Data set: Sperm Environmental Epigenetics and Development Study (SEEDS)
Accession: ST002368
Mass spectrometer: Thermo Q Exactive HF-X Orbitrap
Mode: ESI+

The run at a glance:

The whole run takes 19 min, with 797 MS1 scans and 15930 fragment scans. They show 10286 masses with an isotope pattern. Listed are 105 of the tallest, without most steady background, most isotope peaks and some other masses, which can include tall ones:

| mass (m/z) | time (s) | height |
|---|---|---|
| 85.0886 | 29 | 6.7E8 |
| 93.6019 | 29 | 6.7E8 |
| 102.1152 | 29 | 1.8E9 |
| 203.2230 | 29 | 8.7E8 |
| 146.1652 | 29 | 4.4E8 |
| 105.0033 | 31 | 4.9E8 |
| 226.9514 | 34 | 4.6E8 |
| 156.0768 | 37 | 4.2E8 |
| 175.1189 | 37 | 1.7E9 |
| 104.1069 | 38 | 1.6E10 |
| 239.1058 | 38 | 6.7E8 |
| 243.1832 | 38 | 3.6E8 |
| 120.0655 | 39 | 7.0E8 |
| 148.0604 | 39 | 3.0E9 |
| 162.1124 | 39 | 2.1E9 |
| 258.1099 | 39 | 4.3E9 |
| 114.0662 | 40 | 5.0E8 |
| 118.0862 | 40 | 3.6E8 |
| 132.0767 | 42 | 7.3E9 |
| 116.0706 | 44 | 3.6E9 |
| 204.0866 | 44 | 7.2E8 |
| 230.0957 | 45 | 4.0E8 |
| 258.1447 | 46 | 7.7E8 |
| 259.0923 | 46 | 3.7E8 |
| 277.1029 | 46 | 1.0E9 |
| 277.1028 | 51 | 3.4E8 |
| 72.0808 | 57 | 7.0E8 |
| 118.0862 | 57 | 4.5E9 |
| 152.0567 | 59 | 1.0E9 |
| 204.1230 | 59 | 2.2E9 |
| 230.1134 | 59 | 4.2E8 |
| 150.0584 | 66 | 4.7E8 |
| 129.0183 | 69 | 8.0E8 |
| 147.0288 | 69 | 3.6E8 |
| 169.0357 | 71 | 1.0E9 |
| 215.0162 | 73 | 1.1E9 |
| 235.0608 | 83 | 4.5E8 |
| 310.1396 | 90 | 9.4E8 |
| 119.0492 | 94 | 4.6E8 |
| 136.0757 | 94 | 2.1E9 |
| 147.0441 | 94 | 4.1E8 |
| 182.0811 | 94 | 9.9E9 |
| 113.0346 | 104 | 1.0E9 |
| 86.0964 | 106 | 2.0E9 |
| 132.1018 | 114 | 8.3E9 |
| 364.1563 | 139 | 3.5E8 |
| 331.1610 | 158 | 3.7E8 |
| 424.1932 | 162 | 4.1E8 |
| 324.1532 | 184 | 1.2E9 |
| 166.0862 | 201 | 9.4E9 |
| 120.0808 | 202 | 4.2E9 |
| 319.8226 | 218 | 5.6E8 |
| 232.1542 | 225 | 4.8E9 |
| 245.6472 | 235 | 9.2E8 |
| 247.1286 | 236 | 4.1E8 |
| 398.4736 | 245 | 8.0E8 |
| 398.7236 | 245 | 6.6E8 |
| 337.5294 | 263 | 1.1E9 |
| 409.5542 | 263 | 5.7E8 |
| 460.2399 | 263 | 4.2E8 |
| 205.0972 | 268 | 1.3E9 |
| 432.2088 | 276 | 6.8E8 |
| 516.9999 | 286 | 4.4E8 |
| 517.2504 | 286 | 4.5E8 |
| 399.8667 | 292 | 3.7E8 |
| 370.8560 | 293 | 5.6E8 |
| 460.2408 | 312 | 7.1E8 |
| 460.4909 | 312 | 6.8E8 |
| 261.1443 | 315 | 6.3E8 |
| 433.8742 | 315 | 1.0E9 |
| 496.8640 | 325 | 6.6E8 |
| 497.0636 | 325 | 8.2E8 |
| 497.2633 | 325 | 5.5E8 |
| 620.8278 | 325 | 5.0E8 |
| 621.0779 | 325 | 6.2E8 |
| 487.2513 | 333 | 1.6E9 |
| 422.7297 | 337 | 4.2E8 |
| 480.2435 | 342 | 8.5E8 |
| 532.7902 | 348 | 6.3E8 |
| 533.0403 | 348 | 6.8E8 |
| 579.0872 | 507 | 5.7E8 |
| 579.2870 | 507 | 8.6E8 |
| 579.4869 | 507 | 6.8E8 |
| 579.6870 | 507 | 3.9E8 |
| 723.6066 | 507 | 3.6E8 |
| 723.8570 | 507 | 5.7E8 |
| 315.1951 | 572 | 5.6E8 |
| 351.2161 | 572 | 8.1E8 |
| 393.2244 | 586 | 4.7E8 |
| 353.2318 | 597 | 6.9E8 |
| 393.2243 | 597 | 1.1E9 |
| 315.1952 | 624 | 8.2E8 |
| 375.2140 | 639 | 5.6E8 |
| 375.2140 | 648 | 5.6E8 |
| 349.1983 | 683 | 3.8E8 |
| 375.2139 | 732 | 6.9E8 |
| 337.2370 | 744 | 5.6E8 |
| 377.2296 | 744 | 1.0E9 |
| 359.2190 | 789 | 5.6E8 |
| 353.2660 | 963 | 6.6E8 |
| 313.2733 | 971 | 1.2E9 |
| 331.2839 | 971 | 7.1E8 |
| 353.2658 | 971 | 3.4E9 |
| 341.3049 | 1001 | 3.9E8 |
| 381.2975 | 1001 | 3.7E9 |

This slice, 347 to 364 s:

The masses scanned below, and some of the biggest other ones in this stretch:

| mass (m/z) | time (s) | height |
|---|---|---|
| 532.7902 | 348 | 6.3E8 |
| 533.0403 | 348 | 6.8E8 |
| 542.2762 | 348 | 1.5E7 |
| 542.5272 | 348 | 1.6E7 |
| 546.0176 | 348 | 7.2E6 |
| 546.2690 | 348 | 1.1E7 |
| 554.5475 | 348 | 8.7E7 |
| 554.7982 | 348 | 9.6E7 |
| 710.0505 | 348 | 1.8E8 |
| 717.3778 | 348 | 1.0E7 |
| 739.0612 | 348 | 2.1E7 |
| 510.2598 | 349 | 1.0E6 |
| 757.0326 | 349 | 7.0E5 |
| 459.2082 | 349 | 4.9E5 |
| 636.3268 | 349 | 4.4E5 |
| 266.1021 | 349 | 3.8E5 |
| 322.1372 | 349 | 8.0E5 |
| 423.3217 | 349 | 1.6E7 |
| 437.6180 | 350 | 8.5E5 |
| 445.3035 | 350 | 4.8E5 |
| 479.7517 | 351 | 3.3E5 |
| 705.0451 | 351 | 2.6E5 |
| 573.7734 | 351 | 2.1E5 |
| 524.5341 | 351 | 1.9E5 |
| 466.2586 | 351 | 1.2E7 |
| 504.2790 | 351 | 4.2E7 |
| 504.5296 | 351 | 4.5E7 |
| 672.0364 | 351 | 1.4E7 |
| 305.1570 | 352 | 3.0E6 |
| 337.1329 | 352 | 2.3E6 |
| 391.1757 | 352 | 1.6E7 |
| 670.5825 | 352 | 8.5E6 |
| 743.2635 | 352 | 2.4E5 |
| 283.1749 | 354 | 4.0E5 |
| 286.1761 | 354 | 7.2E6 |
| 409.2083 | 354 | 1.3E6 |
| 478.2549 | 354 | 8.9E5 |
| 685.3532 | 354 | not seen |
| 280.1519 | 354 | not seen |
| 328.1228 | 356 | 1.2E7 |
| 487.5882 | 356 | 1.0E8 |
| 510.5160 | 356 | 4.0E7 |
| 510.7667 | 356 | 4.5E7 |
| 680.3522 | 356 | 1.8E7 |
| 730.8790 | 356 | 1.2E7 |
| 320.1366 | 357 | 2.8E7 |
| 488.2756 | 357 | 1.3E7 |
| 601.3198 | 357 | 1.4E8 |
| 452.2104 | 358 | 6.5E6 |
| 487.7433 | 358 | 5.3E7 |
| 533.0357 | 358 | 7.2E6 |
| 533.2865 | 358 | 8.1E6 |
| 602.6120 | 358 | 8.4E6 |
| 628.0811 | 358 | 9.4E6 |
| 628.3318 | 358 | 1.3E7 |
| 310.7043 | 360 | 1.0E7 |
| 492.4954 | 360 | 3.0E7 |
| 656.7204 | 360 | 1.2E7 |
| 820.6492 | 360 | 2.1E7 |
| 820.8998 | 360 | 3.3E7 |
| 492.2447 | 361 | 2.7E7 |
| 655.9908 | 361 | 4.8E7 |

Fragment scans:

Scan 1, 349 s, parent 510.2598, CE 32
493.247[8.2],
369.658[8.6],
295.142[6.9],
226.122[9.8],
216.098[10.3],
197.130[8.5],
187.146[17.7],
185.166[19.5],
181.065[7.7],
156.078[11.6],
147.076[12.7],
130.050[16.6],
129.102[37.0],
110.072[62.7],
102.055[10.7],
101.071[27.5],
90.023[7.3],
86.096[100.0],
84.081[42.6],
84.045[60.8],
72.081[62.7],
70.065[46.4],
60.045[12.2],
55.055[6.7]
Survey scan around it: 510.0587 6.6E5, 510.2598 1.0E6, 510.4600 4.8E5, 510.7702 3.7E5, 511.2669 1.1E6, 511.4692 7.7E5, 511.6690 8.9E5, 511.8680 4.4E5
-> Small ions: 130.050 C5H8NO3+, 129.102 C6H13N2O+, 110.072 C5H8N3+, 102.055 C4H8NO2+, 101.071 C4H9N2O+, 86.096 C5H12N+, 84.081 C5H10N+, 84.045 C4H6NO+, 72.081 C4H10N+, 70.065 C4H8N+, 55.055 C4H7+. The spectrum may be mixed.

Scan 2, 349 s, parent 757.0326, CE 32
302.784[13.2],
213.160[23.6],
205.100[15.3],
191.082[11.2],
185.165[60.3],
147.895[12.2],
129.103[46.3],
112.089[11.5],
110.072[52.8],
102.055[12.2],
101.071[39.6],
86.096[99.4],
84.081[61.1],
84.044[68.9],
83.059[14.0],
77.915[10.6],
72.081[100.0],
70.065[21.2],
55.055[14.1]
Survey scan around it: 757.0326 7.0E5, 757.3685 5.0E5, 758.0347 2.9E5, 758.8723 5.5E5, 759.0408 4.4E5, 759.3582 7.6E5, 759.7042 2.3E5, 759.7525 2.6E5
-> Small ions: 129.103 C6H13N2O+, 102.055 C4H8NO2+, 101.071 C4H9N2O+, 86.096 C5H12N+, 84.081 C5H10N+, 84.044 C4H6NO+, 72.081 C4H10N+, 70.065 C4H8N+.

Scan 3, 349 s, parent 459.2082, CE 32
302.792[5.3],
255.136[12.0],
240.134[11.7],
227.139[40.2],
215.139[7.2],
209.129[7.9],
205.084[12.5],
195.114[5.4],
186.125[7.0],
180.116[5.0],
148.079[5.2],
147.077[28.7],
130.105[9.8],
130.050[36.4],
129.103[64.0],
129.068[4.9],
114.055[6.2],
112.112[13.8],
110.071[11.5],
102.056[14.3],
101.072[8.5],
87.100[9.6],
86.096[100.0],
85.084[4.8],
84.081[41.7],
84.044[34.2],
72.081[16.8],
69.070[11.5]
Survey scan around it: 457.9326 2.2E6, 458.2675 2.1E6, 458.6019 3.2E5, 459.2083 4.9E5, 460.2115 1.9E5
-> Small ions: 147.077 C5H11N2O3+, 130.050 C5H8NO3+, 129.103 C6H13N2O+, 114.055 C5H8NO2+, 112.112 C7H14N+, 110.071 C5H8N3+, 101.072 C4H9N2O+, 86.096 C5H12N+, 84.081 C5H10N+, 84.044 C4H6NO+, 72.081 C4H10N+, 69.070 C5H9+. Formula candidates: C19H31N4O9+, score 0.28.

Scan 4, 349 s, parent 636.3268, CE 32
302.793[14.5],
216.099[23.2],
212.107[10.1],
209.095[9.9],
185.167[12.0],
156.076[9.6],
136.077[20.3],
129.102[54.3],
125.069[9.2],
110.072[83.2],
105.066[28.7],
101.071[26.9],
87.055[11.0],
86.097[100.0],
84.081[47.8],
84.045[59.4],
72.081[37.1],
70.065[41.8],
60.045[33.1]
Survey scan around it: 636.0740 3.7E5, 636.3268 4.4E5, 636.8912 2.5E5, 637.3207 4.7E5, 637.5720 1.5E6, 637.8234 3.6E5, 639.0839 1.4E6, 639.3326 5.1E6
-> Small ions: 129.102 C6H13N2O+, 110.072 C5H8N3+, 105.066 C3H9N2O2+, 101.071 C4H9N2O+, 87.055 C3H7N2O+, 86.097 C5H12N+, 84.081 C5H10N+, 84.045 C4H6NO+, 72.081 C4H10N+, 70.065 C4H8N+, 60.045 C2H6NO+. The spectrum may be mixed.

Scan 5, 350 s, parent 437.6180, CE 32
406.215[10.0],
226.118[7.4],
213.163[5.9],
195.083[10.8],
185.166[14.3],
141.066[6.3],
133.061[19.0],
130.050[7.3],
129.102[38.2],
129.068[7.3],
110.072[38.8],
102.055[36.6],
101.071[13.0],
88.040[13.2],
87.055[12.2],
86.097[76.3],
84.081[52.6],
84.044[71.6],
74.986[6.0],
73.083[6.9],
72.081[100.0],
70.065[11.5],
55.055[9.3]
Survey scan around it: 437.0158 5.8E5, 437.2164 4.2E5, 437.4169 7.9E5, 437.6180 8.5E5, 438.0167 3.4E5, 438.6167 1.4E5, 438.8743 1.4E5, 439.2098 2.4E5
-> Small ions: 141.066 C6H9N2O2+, 130.050 C5H8NO3+, 129.102 C6H13N2O+, 110.072 C5H8N3+, 102.055 C4H8NO2+, 101.071 C4H9N2O+, 88.040 C3H6NO2+, 87.055 C3H7N2O+, 86.097 C5H12N+, 84.081 C5H10N+, 84.044 C4H6NO+, 72.081 C4H10N+, 70.065 C4H8N+, 55.055 C4H7+. The spectrum may be mixed.

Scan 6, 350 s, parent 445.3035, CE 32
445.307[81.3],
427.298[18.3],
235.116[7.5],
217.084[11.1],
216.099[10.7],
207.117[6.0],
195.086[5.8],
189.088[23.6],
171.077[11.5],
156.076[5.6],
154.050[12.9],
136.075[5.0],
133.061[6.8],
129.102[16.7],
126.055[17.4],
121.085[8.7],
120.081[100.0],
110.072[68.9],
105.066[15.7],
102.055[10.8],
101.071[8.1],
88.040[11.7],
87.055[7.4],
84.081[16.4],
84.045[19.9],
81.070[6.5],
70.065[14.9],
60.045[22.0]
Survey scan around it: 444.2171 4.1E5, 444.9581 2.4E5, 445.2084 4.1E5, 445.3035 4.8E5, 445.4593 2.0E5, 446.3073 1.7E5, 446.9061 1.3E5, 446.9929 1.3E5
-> Small ions: 156.076 C6H10N3O2+, 154.050 C7H8NO3+, 129.102 C6H13N2O+, 126.055 C6H8NO2+, 120.081 C8H10N+, 110.072 C5H8N3+, 105.066 C3H9N2O2+, 102.055 C4H8NO2+, 101.071 C4H9N2O+, 88.040 C3H6NO2+, 87.055 C3H7N2O+, 84.081 C5H10N+, 84.045 C4H6NO+, 81.070 C6H9+, 70.065 C4H8N+, 60.045 C2H6NO+. The spectrum may be mixed.

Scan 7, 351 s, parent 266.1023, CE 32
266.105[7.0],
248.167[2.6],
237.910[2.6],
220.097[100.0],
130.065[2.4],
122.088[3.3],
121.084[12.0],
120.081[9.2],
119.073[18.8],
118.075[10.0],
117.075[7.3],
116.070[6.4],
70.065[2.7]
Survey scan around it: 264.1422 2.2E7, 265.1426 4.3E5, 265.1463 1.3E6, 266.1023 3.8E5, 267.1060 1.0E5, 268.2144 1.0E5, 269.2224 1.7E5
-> Best ion formula, uncertain: C13H16NO5+. Estimated probability 0.79.
Candidates for C13H15NO5 [M+H]+, with the chance of each:
- COc1c2c(cc3c1C(C(=O)O)N(C)CC3)OCO2 0.24
- not listed 0.76
Fragment ions:
- 116.070: C5H10NO2+
- 119.073: C8H9N+•
- 120.081: C8H10N+
- 220.097: C12H14NO3+
- 266.105: C13H16NO5+ precursor

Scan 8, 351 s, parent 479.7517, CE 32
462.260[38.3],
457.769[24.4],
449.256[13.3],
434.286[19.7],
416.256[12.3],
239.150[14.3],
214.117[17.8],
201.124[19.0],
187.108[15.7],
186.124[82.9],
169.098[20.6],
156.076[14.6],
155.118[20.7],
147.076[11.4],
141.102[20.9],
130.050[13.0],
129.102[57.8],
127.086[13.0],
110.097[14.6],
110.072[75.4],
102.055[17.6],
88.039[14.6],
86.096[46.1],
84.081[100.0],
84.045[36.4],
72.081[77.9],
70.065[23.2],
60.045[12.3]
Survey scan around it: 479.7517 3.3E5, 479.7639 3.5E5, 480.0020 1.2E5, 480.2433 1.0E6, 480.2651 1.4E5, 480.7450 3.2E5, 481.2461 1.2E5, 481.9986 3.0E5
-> Small ions: 169.098 C8H13N2O2+, 156.076 C6H10N3O2+, 155.118 C8H15N2O+, 147.076 C5H11N2O3+, 141.102 C7H13N2O+, 130.050 C5H8NO3+, 129.102 C6H13N2O+, 127.086 C6H11N2O+, 110.097 C7H12N+, 110.072 C5H8N3+, 102.055 C4H8NO2+, 88.039 C3H6NO2+, 86.096 C5H12N+, 84.081 C5H10N+, 84.045 C4H6NO+, 72.081 C4H10N+, 70.065 C4H8N+, 60.045 C2H6NO+. The spectrum may be mixed.

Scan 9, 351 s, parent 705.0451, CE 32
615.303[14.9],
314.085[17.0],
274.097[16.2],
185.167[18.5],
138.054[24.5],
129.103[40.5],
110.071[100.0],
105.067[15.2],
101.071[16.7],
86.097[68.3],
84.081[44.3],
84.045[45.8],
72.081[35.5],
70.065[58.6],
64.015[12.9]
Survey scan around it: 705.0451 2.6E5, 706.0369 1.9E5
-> Small ions: 129.103 C6H13N2O+, 110.071 C5H8N3+, 101.071 C4H9N2O+, 86.097 C5H12N+, 84.081 C5H10N+, 84.045 C4H6NO+, 72.081 C4H10N+, 70.065 C4H8N+.

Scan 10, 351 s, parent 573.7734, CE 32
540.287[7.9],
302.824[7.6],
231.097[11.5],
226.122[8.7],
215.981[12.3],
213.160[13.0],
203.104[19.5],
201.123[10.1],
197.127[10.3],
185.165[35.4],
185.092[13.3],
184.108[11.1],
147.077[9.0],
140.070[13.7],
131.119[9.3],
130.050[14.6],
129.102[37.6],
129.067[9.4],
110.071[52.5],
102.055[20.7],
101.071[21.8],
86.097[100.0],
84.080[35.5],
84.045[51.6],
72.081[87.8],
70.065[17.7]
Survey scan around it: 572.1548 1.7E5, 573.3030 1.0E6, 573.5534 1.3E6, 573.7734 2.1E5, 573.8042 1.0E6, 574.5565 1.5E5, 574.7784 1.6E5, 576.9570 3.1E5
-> Small ions: 147.077 C5H11N2O3+, 140.070 C7H10NO2+, 130.050 C5H8NO3+, 110.071 C5H8N3+, 102.055 C4H8NO2+, 101.071 C4H9N2O+, 86.097 C5H12N+, 84.080 C5H10N+, 84.045 C4H6NO+, 72.081 C4H10N+, 70.065 C4H8N+. The spectrum may be mixed.

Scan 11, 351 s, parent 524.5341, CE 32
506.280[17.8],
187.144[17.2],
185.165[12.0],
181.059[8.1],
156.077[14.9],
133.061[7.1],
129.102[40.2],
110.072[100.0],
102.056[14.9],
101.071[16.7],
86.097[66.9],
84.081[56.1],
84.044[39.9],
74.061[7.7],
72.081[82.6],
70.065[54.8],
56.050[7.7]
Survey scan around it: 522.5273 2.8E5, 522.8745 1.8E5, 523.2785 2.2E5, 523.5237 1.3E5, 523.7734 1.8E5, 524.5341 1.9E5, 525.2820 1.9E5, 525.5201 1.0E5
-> Small ions: 129.102 C6H13N2O+, 110.072 C5H8N3+, 101.071 C4H9N2O+, 86.097 C5H12N+, 84.081 C5H10N+, 84.044 C4H6NO+, 72.081 C4H10N+, 70.065 C4H8N+, 56.050 C3H6N+.

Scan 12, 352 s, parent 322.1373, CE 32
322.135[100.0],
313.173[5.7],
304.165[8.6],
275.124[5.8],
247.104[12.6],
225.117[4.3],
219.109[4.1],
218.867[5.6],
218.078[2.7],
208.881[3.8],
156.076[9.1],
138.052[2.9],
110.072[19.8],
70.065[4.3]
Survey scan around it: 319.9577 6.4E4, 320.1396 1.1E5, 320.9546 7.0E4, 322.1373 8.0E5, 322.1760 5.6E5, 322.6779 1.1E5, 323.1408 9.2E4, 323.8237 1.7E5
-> Neutral losses: C2H5NO2 to 247.104. Small ions: 110.072 C5H8N3+, 70.065 C4H8N+.

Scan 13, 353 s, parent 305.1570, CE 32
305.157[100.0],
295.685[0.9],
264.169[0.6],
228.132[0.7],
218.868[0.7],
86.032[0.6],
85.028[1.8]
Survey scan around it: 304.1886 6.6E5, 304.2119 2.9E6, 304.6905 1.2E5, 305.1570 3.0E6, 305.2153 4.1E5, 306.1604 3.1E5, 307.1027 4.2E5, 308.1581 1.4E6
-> The ion is C12H26NaO7+. This ion alone may not settle the call.

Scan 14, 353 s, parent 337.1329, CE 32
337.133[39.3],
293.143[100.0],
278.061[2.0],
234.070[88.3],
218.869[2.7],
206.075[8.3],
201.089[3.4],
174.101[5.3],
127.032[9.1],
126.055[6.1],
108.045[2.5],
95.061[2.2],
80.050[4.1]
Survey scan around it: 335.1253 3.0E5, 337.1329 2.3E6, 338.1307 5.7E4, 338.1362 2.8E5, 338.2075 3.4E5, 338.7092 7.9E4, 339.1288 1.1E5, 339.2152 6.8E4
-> Neutral losses: CO2 to 293.143. Formula candidates: C15H21N4O3S+, score 0.74. The first would be C15H20N4O3S as [M+H]+. Assuming C15H21N4O3S+: assigned ions: 293.143 C14H21N4OS+, 234.070 C11H12N3OS+, 206.075 C10H12N3S+, 127.032 C5H7N2S+, 126.055 C6H8NO2+, 80.050 C5H6N+.

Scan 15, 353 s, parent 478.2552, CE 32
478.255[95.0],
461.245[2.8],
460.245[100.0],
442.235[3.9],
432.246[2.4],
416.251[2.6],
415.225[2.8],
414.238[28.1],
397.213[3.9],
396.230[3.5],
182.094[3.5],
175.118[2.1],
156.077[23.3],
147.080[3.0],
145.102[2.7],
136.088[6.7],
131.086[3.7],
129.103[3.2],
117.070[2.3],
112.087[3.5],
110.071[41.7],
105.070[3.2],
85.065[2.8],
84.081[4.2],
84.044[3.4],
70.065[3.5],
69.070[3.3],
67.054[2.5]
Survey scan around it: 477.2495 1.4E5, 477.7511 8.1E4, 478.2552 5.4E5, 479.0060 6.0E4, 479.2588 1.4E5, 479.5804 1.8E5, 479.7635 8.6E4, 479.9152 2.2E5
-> Ion C24H36N3O7+, likely [M+H]+ of C24H35N3O7; structure open. Estimated probability 0.75.
Fragment ions:
- 84.081: C5H10N+
- 110.071: C5H8N3+
- 136.088: C7H10N3+
- 156.077: C6H10N3O2+
- 414.238: C23H32N3O4+
- 460.245: C24H34N3O6+
- 478.255: C24H36N3O7+ precursor

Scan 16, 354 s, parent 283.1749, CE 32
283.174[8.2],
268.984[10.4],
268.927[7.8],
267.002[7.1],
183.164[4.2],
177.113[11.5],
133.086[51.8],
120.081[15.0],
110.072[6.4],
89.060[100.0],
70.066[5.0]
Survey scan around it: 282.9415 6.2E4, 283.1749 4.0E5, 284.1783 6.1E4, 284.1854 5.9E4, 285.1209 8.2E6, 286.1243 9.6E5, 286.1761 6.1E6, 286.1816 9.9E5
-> Formula candidates: C12H27O7+, score 0.52. The first would be C12H26O7 as [M+H]+. Assuming C12H27O7+: fragment formulas: 133.086 C6H13O3+, 89.060 C4H9O2+.

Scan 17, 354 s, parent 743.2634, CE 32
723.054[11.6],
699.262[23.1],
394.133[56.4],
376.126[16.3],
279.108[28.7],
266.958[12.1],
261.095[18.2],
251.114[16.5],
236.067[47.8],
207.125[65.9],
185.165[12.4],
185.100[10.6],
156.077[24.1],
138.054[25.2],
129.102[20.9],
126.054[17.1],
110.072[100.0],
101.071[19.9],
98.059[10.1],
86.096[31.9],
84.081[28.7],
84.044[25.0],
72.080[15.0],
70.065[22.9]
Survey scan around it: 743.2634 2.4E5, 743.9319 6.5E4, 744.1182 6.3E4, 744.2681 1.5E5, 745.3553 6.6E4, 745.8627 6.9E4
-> Small ions: 156.077 C6H10N3O2+, 110.072 C5H8N3+, 101.071 C4H9N2O+, 86.096 C5H12N+, 84.081 C5H10N+, 84.044 C4H6NO+, 72.080 C4H10N+, 70.065 C4H8N+.

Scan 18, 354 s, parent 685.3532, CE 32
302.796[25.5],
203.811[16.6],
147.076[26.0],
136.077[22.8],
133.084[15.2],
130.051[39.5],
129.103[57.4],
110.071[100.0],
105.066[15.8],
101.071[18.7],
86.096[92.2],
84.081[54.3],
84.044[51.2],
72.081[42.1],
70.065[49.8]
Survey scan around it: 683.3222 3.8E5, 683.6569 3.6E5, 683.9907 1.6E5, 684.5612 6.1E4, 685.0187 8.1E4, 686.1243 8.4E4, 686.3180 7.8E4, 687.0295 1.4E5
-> Small ions: 147.076 C5H11N2O3+, 130.051 C5H8NO3+, 110.071 C5H8N3+, 105.066 C3H9N2O2+, 101.071 C4H9N2O+, 86.096 C5H12N+, 84.081 C5H10N+, 84.044 C4H6NO+, 72.081 C4H10N+, 70.065 C4H8N+.

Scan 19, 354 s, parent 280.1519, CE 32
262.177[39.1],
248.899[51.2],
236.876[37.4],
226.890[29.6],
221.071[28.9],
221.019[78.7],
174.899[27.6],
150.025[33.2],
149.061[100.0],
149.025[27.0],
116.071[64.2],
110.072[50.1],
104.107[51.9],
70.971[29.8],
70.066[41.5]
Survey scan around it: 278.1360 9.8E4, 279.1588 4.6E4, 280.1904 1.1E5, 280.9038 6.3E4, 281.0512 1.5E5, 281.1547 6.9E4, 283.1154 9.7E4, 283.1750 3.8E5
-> The ion is C13H23NNaO4+. This ion alone may not settle the call.

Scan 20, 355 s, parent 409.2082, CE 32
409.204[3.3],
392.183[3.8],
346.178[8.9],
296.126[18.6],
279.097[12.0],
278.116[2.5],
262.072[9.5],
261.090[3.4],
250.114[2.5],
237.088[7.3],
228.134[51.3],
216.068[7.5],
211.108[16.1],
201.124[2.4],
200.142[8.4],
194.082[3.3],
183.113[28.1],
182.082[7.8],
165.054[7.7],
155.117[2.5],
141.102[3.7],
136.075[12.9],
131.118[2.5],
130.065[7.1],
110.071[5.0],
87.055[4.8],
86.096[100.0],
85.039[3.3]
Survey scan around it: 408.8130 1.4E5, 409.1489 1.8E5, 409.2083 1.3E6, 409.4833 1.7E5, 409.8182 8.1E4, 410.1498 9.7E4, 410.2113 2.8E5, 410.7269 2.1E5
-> [M+H]+ of C19H28N4O6; a weak lead is Ile-Asn-Tyr, CCC(C)C(N)C(=O)NC(CC(N)=O)C(=O)NC(Cc1ccc(O)cc1)C(=O)O or something close to it. Estimated probability 0.53. Class: Polypeptides.
Candidates for C19H28N4O6 [M+H]+, with the chance of each:
- Ile-Asn-Tyr, CCC(C)C(N)C(=O)NC(CC(N)=O)C(=O)NC(Cc1ccc(O)cc1)C(=O)O 0.16
- Leu-Asn-Tyr, CC(C)CC(N)C(=O)NC(CC(N)=O)C(=O)NC(Cc1ccc(O)cc1)C(=O)O 0.14
- not listed 0.70
Fragment ions:
- 86.096: C5H12N+
- 87.055: C3H7N2O+
- 110.071: C5H8N3+
- 130.065: C9H8N+
- 136.075: C8H10NO+
- 165.054: C9H9O3+
- 182.082: C9H12NO3+
- 183.113: C9H15N2O2+
- 211.108: C10H15N2O3+
- 228.134: C10H18N3O3+
- 262.072: C13H12NO5+
- 279.097: C13H15N2O5+
- 296.126: C15H20O6+•
- 409.204: C19H29N4O6+ precursor

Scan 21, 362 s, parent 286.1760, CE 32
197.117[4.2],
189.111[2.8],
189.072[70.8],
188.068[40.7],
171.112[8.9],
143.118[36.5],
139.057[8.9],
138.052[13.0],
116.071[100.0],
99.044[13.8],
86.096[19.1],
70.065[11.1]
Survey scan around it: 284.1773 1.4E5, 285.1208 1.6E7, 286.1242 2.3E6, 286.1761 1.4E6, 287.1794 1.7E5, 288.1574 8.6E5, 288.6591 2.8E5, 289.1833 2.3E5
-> Ion C13H24N3O4+, likely [M+H]+ of C13H23N3O4; structure open. Estimated probability 0.99. Class: Carboxylic acids and derivatives.
Candidates for C13H23N3O4 [M+H]+, with the chance of each:
- Gly-Ile-Pro, CCC(C)C(NC(=O)CN)C(=O)N1CCCC1C(=O)O 0.07
- Gly-Leu-Pro, CC(C)CC(NC(=O)CN)C(=O)N1CCCC1C(=O)O 0.06
- CC(C)CC(N)C(=O)NCC(=O)N1CCCC1C(=O)O 0.05
- not listed 0.82
Fragment ions:
- 70.065: C4H8N+
- 86.096: C5H12N+
- 99.044: C5H7O2+
- 116.071: C5H10NO2+
- 143.118: C7H15N2O+
- 171.112: C8H15N2O2+
- 197.117: C11H17O3+

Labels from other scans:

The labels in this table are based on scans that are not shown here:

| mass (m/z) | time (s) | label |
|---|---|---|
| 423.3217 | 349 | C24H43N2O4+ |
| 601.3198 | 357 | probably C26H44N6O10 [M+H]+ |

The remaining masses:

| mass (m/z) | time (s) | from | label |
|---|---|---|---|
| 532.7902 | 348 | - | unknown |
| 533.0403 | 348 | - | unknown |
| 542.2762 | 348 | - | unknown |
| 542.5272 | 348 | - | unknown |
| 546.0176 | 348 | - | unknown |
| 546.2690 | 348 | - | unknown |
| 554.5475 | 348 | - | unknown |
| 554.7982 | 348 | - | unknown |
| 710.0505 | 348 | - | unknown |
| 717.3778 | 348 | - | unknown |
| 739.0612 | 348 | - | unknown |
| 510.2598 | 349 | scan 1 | unknown |
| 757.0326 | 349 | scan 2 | unknown |
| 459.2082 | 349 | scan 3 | unknown |
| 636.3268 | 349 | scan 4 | unknown |
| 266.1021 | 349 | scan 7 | tentatively C13H16NO5+ |
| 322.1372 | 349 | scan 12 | unknown |
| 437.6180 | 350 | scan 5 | unknown |
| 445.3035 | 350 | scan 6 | unknown |
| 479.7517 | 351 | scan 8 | unknown |
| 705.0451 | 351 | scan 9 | unknown |
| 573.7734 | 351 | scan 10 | unknown |
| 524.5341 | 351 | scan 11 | unknown |
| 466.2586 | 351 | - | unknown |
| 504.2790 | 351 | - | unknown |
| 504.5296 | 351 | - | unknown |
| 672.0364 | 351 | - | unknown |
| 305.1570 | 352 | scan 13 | probably C12H26NaO7+ |
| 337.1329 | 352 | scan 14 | unknown |
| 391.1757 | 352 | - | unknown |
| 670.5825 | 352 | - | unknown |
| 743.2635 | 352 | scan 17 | unknown |
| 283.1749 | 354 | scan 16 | unknown |
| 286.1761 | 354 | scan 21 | probably C13H23N3O4 [M+H]+ |
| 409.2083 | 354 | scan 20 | tentatively Ile-Asn-Tyr or an isomer, C19H28N4O6 [M+H]+ |
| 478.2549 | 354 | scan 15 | probably C24H35N3O7 [M+H]+ |
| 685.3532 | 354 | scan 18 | unknown |
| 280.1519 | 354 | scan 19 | probably C13H23NNaO4+ (not in the survey scan, so doubtful) |
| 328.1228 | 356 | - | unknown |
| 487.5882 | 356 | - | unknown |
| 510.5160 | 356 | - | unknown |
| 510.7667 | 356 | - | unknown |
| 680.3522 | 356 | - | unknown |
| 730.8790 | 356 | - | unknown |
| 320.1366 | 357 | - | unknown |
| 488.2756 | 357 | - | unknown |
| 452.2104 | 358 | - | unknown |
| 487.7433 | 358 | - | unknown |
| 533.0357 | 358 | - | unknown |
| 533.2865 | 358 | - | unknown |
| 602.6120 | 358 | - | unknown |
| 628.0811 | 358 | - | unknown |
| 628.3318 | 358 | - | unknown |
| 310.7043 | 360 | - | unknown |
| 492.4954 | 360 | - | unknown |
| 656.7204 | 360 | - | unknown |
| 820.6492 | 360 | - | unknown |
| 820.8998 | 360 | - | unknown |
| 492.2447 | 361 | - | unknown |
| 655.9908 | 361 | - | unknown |